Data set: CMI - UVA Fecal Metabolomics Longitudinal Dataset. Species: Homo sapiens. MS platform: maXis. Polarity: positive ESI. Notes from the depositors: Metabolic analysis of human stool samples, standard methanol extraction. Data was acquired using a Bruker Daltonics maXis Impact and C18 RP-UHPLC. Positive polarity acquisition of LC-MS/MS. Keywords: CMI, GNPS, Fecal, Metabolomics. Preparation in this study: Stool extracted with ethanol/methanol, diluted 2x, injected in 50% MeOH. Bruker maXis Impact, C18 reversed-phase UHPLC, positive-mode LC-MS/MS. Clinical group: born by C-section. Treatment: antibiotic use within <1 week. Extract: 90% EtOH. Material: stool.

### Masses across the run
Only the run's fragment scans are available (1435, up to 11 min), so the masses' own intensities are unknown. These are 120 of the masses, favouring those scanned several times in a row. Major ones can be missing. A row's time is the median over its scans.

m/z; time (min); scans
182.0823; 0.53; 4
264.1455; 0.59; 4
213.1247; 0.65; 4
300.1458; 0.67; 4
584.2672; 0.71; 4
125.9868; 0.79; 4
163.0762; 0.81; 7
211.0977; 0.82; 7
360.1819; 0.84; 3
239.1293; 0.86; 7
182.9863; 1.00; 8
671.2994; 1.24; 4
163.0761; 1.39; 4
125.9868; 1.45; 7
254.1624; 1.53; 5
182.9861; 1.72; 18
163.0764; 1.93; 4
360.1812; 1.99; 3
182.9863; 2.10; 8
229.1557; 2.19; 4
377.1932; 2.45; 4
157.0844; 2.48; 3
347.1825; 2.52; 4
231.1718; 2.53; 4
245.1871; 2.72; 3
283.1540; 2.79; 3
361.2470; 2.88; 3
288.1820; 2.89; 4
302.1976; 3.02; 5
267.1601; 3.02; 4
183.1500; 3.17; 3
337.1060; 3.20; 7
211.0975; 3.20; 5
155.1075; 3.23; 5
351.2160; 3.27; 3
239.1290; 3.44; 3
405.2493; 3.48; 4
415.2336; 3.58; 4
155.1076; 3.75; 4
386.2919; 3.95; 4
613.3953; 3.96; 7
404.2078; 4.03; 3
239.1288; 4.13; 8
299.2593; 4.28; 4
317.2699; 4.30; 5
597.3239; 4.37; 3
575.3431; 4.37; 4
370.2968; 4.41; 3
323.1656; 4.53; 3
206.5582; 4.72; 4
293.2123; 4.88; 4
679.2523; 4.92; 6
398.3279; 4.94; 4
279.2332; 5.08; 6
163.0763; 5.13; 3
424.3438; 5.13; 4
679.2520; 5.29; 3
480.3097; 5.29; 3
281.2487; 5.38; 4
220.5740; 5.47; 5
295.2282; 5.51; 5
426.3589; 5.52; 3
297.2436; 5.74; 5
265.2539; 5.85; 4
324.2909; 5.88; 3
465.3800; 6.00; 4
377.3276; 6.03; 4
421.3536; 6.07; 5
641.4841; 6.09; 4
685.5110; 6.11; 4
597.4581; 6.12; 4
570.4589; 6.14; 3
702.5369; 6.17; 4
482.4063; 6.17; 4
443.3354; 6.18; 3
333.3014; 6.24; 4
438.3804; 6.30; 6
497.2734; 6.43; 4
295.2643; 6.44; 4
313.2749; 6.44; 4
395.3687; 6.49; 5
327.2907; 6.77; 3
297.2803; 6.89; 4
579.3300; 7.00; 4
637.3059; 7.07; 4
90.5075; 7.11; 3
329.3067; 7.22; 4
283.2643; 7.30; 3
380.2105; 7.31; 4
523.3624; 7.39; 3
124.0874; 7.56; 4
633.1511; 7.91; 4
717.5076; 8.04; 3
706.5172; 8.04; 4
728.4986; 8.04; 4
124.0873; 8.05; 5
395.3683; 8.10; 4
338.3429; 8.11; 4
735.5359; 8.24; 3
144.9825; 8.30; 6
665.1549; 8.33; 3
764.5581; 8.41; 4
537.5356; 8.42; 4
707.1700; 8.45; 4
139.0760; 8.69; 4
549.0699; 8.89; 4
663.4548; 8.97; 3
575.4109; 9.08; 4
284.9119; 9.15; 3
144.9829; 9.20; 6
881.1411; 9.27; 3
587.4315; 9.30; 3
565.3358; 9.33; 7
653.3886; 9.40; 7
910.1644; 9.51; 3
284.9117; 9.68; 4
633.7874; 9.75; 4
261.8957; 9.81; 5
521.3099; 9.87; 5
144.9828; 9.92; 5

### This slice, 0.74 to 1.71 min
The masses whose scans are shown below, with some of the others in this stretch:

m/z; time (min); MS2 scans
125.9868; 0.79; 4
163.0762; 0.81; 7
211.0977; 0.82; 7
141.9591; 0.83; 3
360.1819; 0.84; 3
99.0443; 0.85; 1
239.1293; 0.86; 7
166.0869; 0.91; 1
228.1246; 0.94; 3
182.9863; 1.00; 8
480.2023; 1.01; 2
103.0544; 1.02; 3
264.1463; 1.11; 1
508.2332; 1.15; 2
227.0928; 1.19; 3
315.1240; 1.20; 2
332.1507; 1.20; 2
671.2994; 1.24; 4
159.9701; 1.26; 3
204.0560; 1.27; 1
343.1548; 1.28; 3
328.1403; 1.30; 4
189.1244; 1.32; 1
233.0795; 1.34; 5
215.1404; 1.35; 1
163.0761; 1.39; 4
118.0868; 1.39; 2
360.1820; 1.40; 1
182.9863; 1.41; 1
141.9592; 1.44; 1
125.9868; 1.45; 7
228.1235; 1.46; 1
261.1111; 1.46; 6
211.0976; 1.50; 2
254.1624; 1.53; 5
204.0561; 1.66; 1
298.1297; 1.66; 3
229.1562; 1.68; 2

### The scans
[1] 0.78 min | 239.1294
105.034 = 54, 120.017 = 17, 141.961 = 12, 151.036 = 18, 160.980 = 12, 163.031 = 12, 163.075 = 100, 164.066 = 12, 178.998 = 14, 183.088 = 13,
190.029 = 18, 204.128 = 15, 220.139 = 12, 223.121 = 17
Ion formula C13H19O4+; adduct and structure open. A better scan would help confirm this. Some main peaks are unassigned, so the spectrum may be mixed.

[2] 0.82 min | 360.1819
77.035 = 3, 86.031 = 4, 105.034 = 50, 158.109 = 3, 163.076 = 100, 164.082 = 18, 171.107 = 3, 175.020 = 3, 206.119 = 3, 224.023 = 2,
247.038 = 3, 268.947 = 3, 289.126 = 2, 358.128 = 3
[M+NH4]+ of C20H22O5; probably Di(propylene glycol) dibenzoate, CC(COCC(C)OC(=O)c1ccccc1)OC(=O)c1ccccc1 or a near isomer. Likely class: Benzene and substituted derivatives.
Annotated peaks:
- 163.076 = C10H11O2+
- 105.034 = C7H5O+
Chance of each structure for C20H22O5 [M+NH4]+:
- Di(propylene glycol) dibenzoate, CC(COCC(C)OC(=O)c1ccccc1)OC(=O)c1ccccc1 (0.45)
- 2-(2-benzoyloxypropoxy)propyl benzoate, CC(COC(=O)c1ccccc1)OCC(C)OC(=O)c1ccccc1 (0.14)
- 2-(1-benzoyloxypropan-2-yloxy)propyl benzoate, CC(COC(=O)c1ccccc1)OC(C)COC(=O)c1ccccc1 (0.06)
- 3-(3-benzoyloxypropoxy)propyl benzoate, O=C(OCCCOCCCOC(=O)c1ccccc1)c1ccccc1 (0.04)
- none of these (0.31)

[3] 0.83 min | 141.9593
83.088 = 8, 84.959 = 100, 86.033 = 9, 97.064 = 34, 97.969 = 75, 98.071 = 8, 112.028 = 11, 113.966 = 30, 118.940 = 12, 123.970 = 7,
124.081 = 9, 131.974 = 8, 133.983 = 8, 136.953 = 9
Likely inorganic or metal-containing ion.

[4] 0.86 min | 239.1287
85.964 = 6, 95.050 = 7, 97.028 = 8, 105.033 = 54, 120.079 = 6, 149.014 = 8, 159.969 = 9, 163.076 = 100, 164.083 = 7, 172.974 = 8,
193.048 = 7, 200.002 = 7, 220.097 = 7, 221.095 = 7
C13H19O4+; most likely C13H18O4 as [M+H]+. No structure assigned.
Annotated peaks:
- 163.076 = C10H11O2+
- 105.033 = C7H5O+
- 97.028 = C5H5O2+
- 95.050 = C6H7O+

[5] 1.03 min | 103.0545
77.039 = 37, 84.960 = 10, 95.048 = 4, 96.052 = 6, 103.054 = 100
Ion formula C8H7+; adduct and structure open.
Annotated peaks:
- 103.054 = C8H7+ precursor
- 77.039 = C6H5+

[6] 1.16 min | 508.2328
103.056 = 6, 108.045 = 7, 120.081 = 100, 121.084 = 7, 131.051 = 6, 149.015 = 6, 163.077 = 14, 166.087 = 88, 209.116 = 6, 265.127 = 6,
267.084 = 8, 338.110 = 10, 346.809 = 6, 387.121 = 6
Low-mass fragments fit 120.081 C8H10N+, 108.045 C6H6NO+. Often a marker: 120.081 (phenylalanine immonium); isomers are possible.

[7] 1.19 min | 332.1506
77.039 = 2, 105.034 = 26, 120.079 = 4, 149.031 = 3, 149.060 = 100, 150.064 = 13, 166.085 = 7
Diethylene glycol dibenzoate, O=C(OCCOCCOC(=O)c1ccccc1)c1ccccc1; C18H18O5, [M+NH4]+. No standard was run. Likely class: Benzene and substituted derivatives.
Annotated peaks:
- 149.060 = C9H9O2+
- 105.034 = C7H5O+ benzoyl
Chance of each structure for C18H18O5 [M+NH4]+:
- Diethylene glycol dibenzoate, O=C(OCCOCCOC(=O)c1ccccc1)c1ccccc1 (0.96)
- none of these (0.04)

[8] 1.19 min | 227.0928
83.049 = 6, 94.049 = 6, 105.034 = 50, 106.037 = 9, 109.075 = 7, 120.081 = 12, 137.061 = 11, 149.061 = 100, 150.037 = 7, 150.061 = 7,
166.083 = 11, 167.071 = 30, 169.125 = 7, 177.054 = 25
Candidate ion formulas, none certain: C11H15O5+, score 0.80. If right, neutral C11H14O5, [M+H]+. Under C11H15O5+: assigned ions: 167.071 C9H11O3+, 149.061 C9H9O2+, 137.061 C8H9O2+, 105.034 C7H5O+, 83.049 C5H7O+. Losses from the precursor: C2H4O2 to 167.071.

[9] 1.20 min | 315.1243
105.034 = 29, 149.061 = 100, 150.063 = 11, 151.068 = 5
[M+H]+ of C18H18O5; best candidate, uncertain: Diethylene glycol dibenzoate, O=C(OCCOCCOC(=O)c1ccccc1)c1ccccc1. Another ion of the same compound would help confirm this.
Annotated peaks:
- 149.061 = C9H9O2+
- 105.034 = C7H5O+

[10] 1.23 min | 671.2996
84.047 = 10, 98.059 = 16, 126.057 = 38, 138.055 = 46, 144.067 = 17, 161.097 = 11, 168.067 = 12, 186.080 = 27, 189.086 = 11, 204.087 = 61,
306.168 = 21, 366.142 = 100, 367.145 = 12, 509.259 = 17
Tentative composition C26H47N4O16+.
Annotated peaks:
- 366.142 = C14H24NO10+
- 306.168 = C12H24N3O6+
- 204.087 = C8H14NO5+
- 186.080 = C11H10N2O+•
- 161.097 = C11H13O+
- 138.055 = C7H8NO2+
Chance of each structure for C26H46N4O16 [M+H]+:
- CC(=O)NC1C(OCCNC(=O)COCCOCC(=O)NCCOC2OC(CO)C(O)C(O)C2NC(C)=O)OC(CO)C(O)C1O (0.20)
- CC(=O)NC1C(OCCOCC(=O)NCCNC(=O)COCCOC2OC(CO)C(O)C(O)C2NC(C)=O)OC(CO)C(O)C1O (0.07)
- none of these (0.73)

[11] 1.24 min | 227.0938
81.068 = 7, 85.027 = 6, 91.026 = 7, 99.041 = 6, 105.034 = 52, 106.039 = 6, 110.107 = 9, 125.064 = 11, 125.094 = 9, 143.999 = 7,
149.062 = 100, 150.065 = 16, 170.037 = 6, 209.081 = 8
Ion formula C11H15O5+; adduct and structure open. A better scan would help confirm this. Some main peaks are unassigned, so the spectrum may be mixed.

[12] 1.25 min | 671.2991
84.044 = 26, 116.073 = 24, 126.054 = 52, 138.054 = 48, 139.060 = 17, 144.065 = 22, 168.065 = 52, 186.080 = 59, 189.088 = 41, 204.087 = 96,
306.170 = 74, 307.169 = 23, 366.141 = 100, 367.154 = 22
Tentative composition C26H47N4O16+.
Annotated peaks:
- 366.141 = C14H24NO10+
- 204.087 = C8H14NO5+
- 189.088 = C7H13N2O4+
- 186.080 = C11H10N2O+•
- 168.065 = C6H8N4O2+•
- 138.054 = C5H6N4O+•
- 126.054 = C4H6N4O+•
- 84.044 = C4H6NO+

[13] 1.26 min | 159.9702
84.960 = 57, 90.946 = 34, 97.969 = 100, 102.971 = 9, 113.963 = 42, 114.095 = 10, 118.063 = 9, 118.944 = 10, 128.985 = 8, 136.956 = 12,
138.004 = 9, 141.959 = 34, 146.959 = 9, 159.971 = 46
Likely inorganic or metal-containing ion.

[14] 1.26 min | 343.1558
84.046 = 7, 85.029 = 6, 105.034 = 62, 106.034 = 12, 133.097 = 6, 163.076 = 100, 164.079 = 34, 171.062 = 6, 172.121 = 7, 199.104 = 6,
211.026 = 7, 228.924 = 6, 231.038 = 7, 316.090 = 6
Tentatively Di(propylene glycol) dibenzoate, CC(COCC(C)OC(=O)c1ccccc1)OC(=O)c1ccccc1 or a related isomer (C20H22O5, [M+H]+). A better scan would help confirm this.
Annotated peaks:
- 163.076 = C10H11O2+
- 105.034 = C7H5O+
- 85.029 = C4H5O2+
Chance of each structure for C20H22O5 [M+H]+:
- Di(propylene glycol) dibenzoate, CC(COCC(C)OC(=O)c1ccccc1)OC(=O)c1ccccc1 (0.38)
- 2-(2-benzoyloxypropoxy)propyl benzoate, CC(COC(=O)c1ccccc1)OCC(C)OC(=O)c1ccccc1 (0.21)
- 3-(3-benzoyloxypropoxy)propyl benzoate, O=C(OCCCOCCCOC(=O)c1ccccc1)c1ccccc1 (0.09)
- none of these (0.32)

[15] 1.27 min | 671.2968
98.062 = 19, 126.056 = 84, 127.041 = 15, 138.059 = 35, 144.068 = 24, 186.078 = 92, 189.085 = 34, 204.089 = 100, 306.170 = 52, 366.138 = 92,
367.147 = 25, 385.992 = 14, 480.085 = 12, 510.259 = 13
Tentative composition C26H47N4O16+.
Annotated peaks:
- 510.259 = C25H38N2O9+•
- 366.138 = C9H24N3O12+
- 306.170 = C17H24NO4+
- 204.089 = C11H12N2O2+•
- 186.078 = C8H12NO4+
- 144.068 = C9H8N2+•
- 127.041 = C9H5N+•
- 126.056 = C6H8NO2+

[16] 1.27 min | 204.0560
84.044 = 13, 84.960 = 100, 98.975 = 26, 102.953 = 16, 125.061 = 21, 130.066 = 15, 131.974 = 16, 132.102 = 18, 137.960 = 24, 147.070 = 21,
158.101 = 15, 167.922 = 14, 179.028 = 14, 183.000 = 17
Low-mass fragments fit 125.061 C7H9O2+.

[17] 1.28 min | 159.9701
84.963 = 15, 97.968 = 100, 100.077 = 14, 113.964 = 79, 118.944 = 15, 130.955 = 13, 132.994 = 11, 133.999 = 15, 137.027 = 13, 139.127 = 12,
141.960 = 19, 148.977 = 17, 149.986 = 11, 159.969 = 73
Tentative composition C4H2NO4S+. A better scan would help confirm this.

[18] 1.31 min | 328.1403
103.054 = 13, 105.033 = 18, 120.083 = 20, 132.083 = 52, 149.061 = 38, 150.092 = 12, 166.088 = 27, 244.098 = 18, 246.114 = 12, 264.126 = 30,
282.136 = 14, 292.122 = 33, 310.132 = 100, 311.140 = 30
C15H22NO7+; most likely C15H21NO7 as [M+H]+. No structure assigned.

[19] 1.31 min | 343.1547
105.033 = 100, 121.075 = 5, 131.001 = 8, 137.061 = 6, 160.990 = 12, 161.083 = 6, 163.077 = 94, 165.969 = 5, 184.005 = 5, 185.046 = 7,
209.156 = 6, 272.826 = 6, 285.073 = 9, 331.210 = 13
[M+H]+ of C20H22O5; probably Di(propylene glycol) dibenzoate, CC(COCC(C)OC(=O)c1ccccc1)OC(=O)c1ccccc1 or a near isomer. Likely class: Benzene and substituted derivatives.
Annotated peaks:
- 185.046 = C8H9O5+
- 163.077 = C10H11O2+
- 137.061 = C8H9O2+
- 105.033 = C7H5O+
Chance of each structure for C20H22O5 [M+H]+:
- Di(propylene glycol) dibenzoate, CC(COCC(C)OC(=O)c1ccccc1)OC(=O)c1ccccc1 (0.35)
- 2-(2-benzoyloxypropoxy)propyl benzoate, CC(COC(=O)c1ccccc1)OCC(C)OC(=O)c1ccccc1 (0.21)
- 3-(3-benzoyloxypropoxy)propyl benzoate, O=C(OCCCOCCCOC(=O)c1ccccc1)c1ccccc1 (0.10)
- 3-(2-benzoyloxypropoxy)propyl benzoate, CC(COCCCOC(=O)c1ccccc1)OC(=O)c1ccccc1 (0.05)
- none of these (0.29)

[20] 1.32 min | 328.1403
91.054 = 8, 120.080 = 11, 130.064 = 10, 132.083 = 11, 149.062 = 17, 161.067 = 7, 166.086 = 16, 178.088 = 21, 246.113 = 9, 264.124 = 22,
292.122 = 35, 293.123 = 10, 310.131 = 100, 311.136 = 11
Tentatively O=CC(NC(Cc1ccccc1)C(=O)O)C(O)C(O)C(O)CO or a related isomer (C15H21NO7, [M+H]+).
Annotated peaks:
- 310.131 = C15H20NO6+
- 264.124 = C14H18NO4+
- 246.113 = C14H16NO3+
- 178.088 = C10H12NO2+
- 166.086 = C9H12NO2+
- 120.080 = C8H10N+
- 91.054 = C7H7+
Chance of each structure for C15H21NO7 [M+H]+:
- O=CC(NC(Cc1ccccc1)C(=O)O)C(O)C(O)C(O)CO (0.43)
- none of these (0.57)

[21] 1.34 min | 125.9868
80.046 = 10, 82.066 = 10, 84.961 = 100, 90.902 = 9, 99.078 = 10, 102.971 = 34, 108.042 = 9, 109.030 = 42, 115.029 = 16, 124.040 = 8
Probably not a sample metabolite as such: calcium adduct ion, CaC3H4NO2+.

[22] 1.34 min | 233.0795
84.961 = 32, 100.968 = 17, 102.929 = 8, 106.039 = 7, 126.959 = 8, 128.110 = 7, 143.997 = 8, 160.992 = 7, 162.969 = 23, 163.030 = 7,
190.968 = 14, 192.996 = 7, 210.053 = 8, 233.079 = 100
Ion formula C11H14NaO4+; adduct and structure open. Another ion of the same compound would help confirm this.

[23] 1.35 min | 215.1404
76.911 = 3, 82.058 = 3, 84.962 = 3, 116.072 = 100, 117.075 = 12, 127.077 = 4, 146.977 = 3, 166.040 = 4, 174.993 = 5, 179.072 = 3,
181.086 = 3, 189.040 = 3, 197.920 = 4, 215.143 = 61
Candidate ion formulas, none certain: C10H19N2O3+, score 0.16. Low-mass fragments fit 116.072 C5H10NO2+.

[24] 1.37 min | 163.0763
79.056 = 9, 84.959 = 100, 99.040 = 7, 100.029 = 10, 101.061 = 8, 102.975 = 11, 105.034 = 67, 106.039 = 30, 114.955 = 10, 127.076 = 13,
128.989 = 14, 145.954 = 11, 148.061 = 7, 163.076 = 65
Ion formula C10H11O2+; adduct and structure open. May be an in-source fragment. Some main peaks are unassigned, so the spectrum may be mixed.

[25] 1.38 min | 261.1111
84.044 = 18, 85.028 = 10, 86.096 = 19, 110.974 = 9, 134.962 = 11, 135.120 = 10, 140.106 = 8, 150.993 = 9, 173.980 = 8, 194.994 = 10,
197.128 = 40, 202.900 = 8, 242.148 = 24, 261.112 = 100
Low-mass fragments fit 86.096 C5H12N+, 85.028 C4H5O2+, 84.044 C4H6NO+. Often a marker: 86.096 (leucine or isoleucine immonium), 84.044 (glutamate or glutamine fragment); isomers are possible.

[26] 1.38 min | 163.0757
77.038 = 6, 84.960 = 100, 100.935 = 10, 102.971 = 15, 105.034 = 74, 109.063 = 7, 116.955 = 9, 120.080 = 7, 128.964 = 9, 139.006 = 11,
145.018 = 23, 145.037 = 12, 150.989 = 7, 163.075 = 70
Ion formula C10H11O2+; adduct and structure open.

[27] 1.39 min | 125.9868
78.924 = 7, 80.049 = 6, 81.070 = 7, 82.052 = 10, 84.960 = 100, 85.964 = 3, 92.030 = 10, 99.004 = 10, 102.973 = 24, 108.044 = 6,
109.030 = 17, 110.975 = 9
Probably not a sample metabolite as such: calcium adduct ion, CaC3H4NO2+.

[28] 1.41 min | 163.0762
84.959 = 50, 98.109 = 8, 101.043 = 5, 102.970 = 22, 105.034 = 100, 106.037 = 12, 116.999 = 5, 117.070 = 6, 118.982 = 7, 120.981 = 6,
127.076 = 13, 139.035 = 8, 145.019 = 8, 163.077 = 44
Ion formula C10H11O2+; adduct and structure open.
Annotated peaks:
- 163.077 = C10H11O2+ precursor
- 117.070 = C9H9+
- 105.034 = C7H5O+
Chance of each structure for C10H12O3 [M+H-H2O]+:
- 2-hydroxypropyl benzoate, CC(O)COC(=O)c1ccccc1 (0.06)
- 3-hydroxypropyl benzoate, O=C(OCCCO)c1ccccc1 (0.04)
- none of these (0.90)

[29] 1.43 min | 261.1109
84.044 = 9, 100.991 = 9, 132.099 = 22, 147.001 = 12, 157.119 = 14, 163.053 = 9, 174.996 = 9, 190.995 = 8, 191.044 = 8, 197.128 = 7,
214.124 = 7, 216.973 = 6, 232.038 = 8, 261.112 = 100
Tentative composition C13H18NaO4+. Another ion of the same compound would help confirm this.

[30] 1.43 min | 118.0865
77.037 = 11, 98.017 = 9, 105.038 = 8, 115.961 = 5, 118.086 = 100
Ion formula C5H12NO2+; adduct and structure open.

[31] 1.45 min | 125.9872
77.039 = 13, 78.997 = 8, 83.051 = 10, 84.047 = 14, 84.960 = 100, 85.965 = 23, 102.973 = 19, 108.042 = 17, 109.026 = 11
Probably not a sample metabolite as such: calcium adduct ion, CaC3H4NO2+.

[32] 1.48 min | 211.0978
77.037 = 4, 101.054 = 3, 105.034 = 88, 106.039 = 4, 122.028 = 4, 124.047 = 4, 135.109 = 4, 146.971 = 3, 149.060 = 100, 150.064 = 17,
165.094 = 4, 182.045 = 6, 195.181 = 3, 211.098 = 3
Likely 2-(2-Hydroxyethoxy)ethyl benzoate, O=C(OCCOCCO)c1ccccc1 (C11H14O4, [M+H]+). Likely class: Benzene and substituted derivatives. A better scan would help confirm this.
Annotated peaks:
- 211.098 = C11H15O4+ precursor
- 149.060 = C9H9O2+
- 105.034 = C7H5O+ benzoyl
Chance of each structure for C11H14O4 [M+H]+:
- 2-(2-Hydroxyethoxy)ethyl benzoate, O=C(OCCOCCO)c1ccccc1 (0.77)
- none of these (0.23)

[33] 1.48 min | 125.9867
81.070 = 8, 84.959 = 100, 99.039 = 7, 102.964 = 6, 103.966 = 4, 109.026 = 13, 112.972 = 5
Likely inorganic or metal-containing ion.

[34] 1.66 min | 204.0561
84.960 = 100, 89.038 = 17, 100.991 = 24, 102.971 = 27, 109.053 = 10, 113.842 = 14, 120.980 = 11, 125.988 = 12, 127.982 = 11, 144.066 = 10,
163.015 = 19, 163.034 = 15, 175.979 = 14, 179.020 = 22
Low-mass fragments fit 144.066 C6H10NO3+, 89.038 C7H5+.

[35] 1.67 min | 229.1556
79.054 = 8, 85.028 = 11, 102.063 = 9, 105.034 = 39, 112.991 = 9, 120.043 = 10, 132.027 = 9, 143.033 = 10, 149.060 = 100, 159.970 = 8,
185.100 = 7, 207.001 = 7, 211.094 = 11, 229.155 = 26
Low-mass fragments fit 79.054 C6H7+.

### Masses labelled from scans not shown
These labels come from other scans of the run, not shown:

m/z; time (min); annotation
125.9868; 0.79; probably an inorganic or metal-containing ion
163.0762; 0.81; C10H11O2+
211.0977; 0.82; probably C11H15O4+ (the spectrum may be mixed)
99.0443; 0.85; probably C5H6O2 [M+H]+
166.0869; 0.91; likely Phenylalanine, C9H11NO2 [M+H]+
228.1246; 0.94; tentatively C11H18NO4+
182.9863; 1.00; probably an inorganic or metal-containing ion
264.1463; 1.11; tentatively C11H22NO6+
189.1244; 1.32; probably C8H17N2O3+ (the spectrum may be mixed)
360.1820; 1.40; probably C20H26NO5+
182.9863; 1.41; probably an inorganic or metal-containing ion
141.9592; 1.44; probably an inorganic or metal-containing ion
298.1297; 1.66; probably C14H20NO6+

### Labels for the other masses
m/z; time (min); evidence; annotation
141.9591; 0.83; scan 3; probably an inorganic or metal-containing ion
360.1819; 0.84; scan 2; likely Di(propylene glycol) dibenzoate or an isomer, C20H22O5 [M+NH4]+, usually a lab contaminant
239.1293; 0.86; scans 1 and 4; probably C13H18O4 [M+H]+
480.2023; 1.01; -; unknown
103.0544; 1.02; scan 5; C8H7+
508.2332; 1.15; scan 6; unknown
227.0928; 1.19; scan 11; probably C11H15O5+ (the spectrum may be mixed)
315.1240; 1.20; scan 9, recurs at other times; tentatively Diethylene glycol dibenzoate, C18H18O5 [M+H]+, usually a lab contaminant (perhaps background, or a peak's tail)
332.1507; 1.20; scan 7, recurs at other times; Diethylene glycol dibenzoate, C18H18O5 [M+NH4]+, usually a lab contaminant (perhaps background, or a peak's tail)
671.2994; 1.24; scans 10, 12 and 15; tentatively C26H47N4O16+
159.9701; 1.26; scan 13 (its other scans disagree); probably an inorganic or metal-containing ion
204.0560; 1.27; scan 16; unknown
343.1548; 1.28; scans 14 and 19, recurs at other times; likely Di(propylene glycol) dibenzoate or an isomer, C20H22O5 [M+H]+, usually a lab contaminant (perhaps background, or a peak's tail)
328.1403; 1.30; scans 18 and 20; tentatively O=CC(NC(Cc1ccccc1)C(=O)O)C(O)C(O)C(O)CO or an isomer, C15H21NO7 [M+H]+
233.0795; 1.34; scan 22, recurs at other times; probably C11H14NaO4+ (perhaps background, or a peak's tail)
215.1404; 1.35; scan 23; unknown
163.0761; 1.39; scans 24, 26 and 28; probably C10H11O2+ (the spectrum may be mixed)
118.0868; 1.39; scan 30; probably C5H12NO2+
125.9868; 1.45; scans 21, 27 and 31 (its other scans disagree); probably a calcium adduct ion
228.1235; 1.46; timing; probably [M+NH4]+ of the molecule that gives 211.0976 (likely 2-(2-Hydroxyethoxy)ethyl benzoate), usually a lab contaminant
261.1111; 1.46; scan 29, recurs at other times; tentatively C13H18NaO4+ (perhaps background, or a peak's tail)
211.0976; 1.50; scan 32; likely 2-(2-Hydroxyethoxy)ethyl benzoate, C11H14O4 [M+H]+, usually a lab contaminant
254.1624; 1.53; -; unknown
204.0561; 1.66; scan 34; unknown
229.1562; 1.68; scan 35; unknown

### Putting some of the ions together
- At 1.50 min, 2 masses probably come from one molecule, likely 2-(2-Hydroxyethoxy)ethyl benzoate (C11H14O4), usually a lab contaminant: 211.0976 [M+H]+ and 228.1235 [M+NH4]+.